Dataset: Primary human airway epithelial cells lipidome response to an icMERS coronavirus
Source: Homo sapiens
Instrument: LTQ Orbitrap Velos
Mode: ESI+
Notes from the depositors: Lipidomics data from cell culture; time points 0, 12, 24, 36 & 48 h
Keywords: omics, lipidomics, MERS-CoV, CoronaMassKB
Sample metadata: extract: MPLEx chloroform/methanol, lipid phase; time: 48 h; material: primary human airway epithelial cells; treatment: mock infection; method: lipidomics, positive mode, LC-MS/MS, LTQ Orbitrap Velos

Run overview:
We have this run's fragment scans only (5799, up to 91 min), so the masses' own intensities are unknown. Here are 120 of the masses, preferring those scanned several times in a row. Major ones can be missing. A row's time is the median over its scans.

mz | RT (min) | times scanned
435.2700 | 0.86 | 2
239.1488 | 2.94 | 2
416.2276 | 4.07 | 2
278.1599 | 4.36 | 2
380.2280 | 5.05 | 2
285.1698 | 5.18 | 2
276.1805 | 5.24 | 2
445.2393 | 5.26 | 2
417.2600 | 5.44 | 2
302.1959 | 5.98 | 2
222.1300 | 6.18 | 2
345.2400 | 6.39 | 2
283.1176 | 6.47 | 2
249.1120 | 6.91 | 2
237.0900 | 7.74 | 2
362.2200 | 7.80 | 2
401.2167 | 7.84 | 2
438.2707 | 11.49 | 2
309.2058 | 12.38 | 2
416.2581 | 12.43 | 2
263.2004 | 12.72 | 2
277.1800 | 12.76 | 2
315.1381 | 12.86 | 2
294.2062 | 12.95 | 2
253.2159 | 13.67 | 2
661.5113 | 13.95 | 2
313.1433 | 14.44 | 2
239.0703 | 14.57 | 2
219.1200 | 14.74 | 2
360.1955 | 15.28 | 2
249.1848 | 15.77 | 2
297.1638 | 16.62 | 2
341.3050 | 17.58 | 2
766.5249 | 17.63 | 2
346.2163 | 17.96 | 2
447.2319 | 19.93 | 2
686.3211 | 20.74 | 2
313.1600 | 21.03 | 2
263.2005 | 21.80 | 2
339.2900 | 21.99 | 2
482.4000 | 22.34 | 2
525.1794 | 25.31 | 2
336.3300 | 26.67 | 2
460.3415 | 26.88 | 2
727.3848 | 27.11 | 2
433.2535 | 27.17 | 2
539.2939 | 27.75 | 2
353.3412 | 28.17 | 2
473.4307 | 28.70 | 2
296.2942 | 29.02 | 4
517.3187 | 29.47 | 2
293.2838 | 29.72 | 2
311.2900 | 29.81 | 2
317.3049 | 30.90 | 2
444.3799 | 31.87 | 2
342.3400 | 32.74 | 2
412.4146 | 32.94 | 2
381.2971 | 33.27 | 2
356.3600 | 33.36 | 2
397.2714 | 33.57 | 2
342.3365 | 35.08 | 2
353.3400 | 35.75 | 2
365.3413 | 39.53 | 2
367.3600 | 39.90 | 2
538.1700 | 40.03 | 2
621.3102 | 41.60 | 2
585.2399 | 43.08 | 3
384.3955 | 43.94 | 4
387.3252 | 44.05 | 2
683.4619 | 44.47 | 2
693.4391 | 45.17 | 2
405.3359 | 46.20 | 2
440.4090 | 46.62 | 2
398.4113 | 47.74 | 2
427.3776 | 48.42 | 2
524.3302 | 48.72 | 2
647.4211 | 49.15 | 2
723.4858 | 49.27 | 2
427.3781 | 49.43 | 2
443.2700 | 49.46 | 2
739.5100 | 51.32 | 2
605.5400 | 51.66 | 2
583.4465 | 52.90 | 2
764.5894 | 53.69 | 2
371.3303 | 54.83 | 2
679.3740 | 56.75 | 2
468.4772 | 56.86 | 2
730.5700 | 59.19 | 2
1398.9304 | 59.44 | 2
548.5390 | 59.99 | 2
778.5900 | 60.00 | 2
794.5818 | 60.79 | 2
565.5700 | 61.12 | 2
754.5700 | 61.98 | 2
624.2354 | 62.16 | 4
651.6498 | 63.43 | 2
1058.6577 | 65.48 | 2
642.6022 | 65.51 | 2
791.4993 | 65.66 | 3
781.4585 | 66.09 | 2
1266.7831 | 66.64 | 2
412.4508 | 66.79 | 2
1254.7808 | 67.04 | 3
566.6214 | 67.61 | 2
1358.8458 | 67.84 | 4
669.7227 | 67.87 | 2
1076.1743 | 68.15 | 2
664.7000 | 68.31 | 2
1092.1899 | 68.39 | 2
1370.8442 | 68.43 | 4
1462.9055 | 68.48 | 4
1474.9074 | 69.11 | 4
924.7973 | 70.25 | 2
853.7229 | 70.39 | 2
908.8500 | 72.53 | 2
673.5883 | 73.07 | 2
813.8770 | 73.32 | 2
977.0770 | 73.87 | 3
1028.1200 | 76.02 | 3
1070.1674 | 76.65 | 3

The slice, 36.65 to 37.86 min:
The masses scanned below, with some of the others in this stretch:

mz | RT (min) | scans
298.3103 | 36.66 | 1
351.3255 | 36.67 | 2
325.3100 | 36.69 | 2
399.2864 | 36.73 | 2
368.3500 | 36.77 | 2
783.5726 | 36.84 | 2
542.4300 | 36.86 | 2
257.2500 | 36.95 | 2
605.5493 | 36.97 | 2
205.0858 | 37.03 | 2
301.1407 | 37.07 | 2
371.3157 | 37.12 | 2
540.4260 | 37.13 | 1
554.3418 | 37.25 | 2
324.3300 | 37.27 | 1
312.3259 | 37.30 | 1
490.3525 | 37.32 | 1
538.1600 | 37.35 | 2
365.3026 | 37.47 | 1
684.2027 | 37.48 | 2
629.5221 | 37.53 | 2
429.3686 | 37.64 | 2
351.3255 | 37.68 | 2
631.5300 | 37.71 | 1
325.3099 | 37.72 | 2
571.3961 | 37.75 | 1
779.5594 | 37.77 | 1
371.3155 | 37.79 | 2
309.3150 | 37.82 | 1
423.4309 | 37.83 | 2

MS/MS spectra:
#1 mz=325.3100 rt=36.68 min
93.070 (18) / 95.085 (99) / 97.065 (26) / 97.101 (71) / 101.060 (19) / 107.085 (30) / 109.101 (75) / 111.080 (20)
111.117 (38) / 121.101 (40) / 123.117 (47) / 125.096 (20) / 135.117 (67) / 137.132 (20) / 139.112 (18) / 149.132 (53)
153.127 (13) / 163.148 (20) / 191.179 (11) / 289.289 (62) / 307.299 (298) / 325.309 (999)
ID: Neutral losses: H2O to 307.299, 2 H2O to 289.289. Likely formula C21H40O2 ([M+H]+, ion C21H41O2+). Estimated probability 0.94. Class: Fatty Acyls.

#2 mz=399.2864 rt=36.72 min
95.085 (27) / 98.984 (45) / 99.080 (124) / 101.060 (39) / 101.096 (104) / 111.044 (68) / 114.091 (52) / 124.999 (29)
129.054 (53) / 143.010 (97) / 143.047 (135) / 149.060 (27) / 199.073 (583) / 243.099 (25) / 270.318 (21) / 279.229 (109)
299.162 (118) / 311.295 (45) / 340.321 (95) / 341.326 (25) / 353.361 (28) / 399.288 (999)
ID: Low-mass fragments fit 114.091 C6H12NO+, 111.044 C6H7O2+, 101.096 C6H13O+, 101.060 C5H9O2+, 99.080 C6H11O+. Ranked ion formulas (unconfirmed): C24H40NaO3+ 0.33. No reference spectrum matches.

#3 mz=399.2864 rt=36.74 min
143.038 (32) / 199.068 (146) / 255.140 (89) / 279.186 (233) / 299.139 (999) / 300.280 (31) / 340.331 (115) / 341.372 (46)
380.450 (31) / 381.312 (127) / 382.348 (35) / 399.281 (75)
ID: Ion formula probably C24H40NaO3+. This ion alone may not settle the call. Much of the strong signal is not assigned to this ion.

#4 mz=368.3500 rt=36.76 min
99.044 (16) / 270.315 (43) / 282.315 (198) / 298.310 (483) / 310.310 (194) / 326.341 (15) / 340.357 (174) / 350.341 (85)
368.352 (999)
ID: Ion formula C23H46NO2+; adduct and structure open. Estimated probability 0.99.

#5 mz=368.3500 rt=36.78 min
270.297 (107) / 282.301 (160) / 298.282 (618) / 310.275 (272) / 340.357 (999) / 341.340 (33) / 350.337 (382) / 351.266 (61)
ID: Neutral losses: CO to 340.357. Ion formula C23H46NO2+; adduct and structure open. A better scan would help confirm this. Estimated probability 0.96.

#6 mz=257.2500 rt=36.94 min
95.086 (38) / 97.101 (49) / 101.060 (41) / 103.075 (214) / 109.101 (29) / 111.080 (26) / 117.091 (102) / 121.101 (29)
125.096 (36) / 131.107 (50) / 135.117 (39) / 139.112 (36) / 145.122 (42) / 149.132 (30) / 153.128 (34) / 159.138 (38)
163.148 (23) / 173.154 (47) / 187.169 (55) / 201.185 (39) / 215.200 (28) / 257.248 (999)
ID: Ion formula probably C16H33O2+. Estimated probability 0.80.
Candidates for C16H32O2 [M+H]+, with the chance of each:
18% Methyl pentadecanoate, CCCCCCCCCCCCCCC(=O)OC
82% something else

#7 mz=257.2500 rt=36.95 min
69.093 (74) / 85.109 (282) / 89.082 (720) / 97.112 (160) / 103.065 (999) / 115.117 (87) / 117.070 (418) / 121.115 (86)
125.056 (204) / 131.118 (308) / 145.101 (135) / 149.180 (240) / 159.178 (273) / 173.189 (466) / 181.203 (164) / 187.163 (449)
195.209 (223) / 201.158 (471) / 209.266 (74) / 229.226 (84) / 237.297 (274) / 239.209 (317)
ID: No confident formula. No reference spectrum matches.

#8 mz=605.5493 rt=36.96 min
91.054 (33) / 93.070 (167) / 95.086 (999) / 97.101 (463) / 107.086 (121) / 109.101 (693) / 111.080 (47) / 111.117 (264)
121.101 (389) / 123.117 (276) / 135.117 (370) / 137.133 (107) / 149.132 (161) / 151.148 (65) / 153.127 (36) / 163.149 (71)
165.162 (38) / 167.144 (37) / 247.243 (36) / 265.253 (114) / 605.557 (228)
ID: Likely formula C39H74O5 ([M+H-H2O]+, ion C39H73O4+). Estimated probability 0.93.

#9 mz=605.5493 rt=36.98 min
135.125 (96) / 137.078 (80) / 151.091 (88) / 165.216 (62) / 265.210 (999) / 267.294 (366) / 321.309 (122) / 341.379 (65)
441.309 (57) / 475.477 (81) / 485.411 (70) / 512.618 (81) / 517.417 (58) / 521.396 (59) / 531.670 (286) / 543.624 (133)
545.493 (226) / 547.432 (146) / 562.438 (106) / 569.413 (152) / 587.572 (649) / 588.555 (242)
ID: Ion formula probably C39H73O4+. Much of the strong signal is not assigned to this ion.

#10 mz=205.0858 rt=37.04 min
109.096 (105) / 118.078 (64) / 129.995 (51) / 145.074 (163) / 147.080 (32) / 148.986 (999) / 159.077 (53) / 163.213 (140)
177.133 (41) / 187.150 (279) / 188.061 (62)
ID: Ion formula probably C12H13O3+. A better scan would help confirm this. Much of the strong signal is not assigned to this ion.

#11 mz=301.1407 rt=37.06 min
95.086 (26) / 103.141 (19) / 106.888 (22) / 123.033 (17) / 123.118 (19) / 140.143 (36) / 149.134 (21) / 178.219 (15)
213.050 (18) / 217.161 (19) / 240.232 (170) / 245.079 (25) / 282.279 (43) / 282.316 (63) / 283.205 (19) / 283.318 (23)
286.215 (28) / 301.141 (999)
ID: Neutral losses: C4H8 to 245.079. Ion formula probably C16H22NaO4+. A better scan would help confirm this.

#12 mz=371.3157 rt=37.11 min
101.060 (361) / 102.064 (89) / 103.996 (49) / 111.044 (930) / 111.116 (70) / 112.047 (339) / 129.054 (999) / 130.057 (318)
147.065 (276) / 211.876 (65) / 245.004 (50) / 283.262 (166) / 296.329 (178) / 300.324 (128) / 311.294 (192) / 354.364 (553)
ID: Neutral losses: C2H4O2 to 311.294. [M+H]+ of C22H42O4; best candidate, uncertain: Di(2-ethylhexyl) adipate, CCCCC(CC)COC(=O)CCCCC(=O)OCC(CC)CCCC. Estimated probability 0.67.
Candidates for C22H42O4 [M+H]+, with the chance of each:
67% Di(2-ethylhexyl) adipate, CCCCC(CC)COC(=O)CCCCC(=O)OCC(CC)CCCC
8% Dioctyl adipate, CCCCCCCCOC(=O)CCCCC(=O)OCCCCCCCC
25% something else

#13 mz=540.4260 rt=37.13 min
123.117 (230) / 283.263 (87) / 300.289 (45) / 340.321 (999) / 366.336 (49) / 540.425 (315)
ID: Likely formula C31H57NO6 ([M+H]+, ion C31H58NO6+). Estimated probability 0.92.
Candidates for C31H57NO6 [M+H]+, with the chance of each:
22% CCCCCCCCCCCCCCCC(=O)OCCN1C(C)(C)CC(OC(=O)CCC(=O)O)CC1(C)C (in silico)
78% something else

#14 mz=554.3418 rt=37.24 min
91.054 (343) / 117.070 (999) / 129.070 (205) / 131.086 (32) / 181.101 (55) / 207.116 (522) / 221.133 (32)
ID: Low-mass fragments fit 129.070 C10H9+, 117.070 C9H9+, 91.054 C7H7+. Ranked ion formulas (unconfirmed): C26H53NO9P+ 0.13; C28H48N3O8+ 0.08. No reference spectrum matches.

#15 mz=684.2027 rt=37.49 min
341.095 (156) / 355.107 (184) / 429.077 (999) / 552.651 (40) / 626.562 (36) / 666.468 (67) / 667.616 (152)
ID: Reads as siloxane background ion. A better scan would help confirm this. Estimated probability 0.93.

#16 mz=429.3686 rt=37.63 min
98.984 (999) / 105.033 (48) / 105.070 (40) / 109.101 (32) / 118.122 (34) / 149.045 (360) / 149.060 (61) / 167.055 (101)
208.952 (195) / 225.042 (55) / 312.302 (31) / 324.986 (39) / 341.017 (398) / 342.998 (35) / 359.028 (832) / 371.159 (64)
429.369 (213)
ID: Reads as siloxane background ion. Estimated probability 0.95.

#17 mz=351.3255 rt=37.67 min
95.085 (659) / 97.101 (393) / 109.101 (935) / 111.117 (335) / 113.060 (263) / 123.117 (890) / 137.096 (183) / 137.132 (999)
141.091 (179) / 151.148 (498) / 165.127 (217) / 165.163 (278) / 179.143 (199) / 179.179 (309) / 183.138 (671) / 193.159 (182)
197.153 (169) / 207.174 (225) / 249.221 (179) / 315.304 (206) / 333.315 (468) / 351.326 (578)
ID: Ion formula C23H43O2+; adduct and structure open. Estimated probability 0.98.

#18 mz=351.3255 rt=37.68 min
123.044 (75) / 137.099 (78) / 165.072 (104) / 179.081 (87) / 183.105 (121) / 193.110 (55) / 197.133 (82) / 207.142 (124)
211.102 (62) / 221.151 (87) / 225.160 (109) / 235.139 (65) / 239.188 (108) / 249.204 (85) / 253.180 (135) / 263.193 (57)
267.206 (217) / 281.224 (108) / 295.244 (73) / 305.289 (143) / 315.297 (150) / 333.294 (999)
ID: Ion formula C23H43O2+; adduct and structure open. A better scan would help confirm this. Much of the strong signal is not assigned to this ion.

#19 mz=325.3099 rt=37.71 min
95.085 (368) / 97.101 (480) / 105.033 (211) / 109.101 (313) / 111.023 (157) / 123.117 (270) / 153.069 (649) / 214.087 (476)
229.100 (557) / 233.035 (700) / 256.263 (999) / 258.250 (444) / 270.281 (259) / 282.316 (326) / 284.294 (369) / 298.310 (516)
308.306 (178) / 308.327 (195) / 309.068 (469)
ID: Ion formula probably C21H41O2+. A better scan would help confirm this.

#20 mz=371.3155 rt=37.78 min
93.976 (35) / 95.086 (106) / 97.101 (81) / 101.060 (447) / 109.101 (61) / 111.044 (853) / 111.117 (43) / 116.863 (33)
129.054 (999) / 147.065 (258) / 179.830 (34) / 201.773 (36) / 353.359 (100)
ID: Likely Di(2-ethylhexyl) adipate, CCCCC(CC)COC(=O)CCCCC(=O)OCC(CC)CCCC (C22H42O4, [M+H]+). Estimated probability 0.85.
Candidates for C22H42O4 [M+H]+, with the chance of each:
85% Di(2-ethylhexyl) adipate, CCCCC(CC)COC(=O)CCCCC(=O)OCC(CC)CCCC
15% something else

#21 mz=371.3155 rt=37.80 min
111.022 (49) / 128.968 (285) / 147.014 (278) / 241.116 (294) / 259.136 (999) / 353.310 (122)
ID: Ion formula C22H43O4+; adduct and structure open. A better scan would help confirm this. Much of the strong signal is not assigned to this ion.

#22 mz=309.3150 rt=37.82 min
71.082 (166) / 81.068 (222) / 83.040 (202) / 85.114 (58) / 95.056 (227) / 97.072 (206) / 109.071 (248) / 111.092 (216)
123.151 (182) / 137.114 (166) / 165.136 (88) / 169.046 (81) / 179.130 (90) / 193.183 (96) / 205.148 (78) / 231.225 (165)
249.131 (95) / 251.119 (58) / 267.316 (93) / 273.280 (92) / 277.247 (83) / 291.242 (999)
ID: Ion formula C21H41O+; adduct and structure open. A better scan would help confirm this. Much of the strong signal is not assigned to this ion.

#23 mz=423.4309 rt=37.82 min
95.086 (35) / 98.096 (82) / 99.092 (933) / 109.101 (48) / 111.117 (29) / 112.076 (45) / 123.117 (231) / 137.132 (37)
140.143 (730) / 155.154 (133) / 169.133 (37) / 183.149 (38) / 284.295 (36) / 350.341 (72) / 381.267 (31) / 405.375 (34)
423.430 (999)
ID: [M+H]+ of C27H54N2O; a weak lead is N-(2,2,6,6-tetramethylpiperidin-4-yl)octadecanamide, CCCCCCCCCCCCCCCCCC(=O)NC1CC(C)(C)NC(C)(C)C1 or something close to it. Estimated probability 0.65.

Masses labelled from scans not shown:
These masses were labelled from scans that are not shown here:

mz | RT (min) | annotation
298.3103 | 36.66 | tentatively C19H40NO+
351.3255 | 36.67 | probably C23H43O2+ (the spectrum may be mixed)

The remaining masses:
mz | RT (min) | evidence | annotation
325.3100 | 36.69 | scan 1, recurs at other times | probably C21H40O2 [M+H]+ (perhaps background, or a peak's tail)
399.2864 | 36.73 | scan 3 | tentatively C24H40NaO3+ (the spectrum may be mixed)
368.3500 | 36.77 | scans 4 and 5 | C23H46NO2+
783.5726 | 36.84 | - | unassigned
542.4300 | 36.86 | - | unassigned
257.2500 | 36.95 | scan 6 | tentatively C16H33O2+
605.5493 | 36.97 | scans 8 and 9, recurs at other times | probably C39H74O5 [M+H-H2O]+ (perhaps background, or a peak's tail)
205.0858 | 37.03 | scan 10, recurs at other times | tentatively C12H13O3+ (the spectrum may be mixed) (perhaps background, or a peak's tail)
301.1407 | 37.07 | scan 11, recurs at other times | tentatively C16H22NaO4+ (perhaps background, or a peak's tail)
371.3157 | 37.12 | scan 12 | tentatively Di(2-ethylhexyl) adipate, C22H42O4 [M+H]+, usually a lab contaminant
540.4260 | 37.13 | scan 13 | probably C31H57NO6 [M+H]+
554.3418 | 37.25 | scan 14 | unassigned
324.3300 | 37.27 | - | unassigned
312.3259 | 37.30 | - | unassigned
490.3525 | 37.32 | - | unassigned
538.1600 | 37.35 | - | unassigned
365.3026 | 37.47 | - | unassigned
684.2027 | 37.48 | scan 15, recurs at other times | probably a siloxane background ion (perhaps background, or a peak's tail)
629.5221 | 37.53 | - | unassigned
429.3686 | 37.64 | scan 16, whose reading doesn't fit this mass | unassigned
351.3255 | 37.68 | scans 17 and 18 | C23H43O2+
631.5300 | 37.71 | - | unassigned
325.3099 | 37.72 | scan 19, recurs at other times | tentatively C21H41O2+ (perhaps background, or a peak's tail)
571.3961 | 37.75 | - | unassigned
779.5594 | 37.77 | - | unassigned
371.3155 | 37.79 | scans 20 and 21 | likely Di(2-ethylhexyl) adipate, C22H42O4 [M+H]+, usually a lab contaminant
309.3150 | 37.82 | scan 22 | probably C21H41O+ (the spectrum may be mixed)
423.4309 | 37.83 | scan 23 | tentatively N-(2,2,6,6-tetramethylpiperidin-4-yl)octadecanamide or an isomer, C27H54N2O [M+H]+, usually a lab contaminant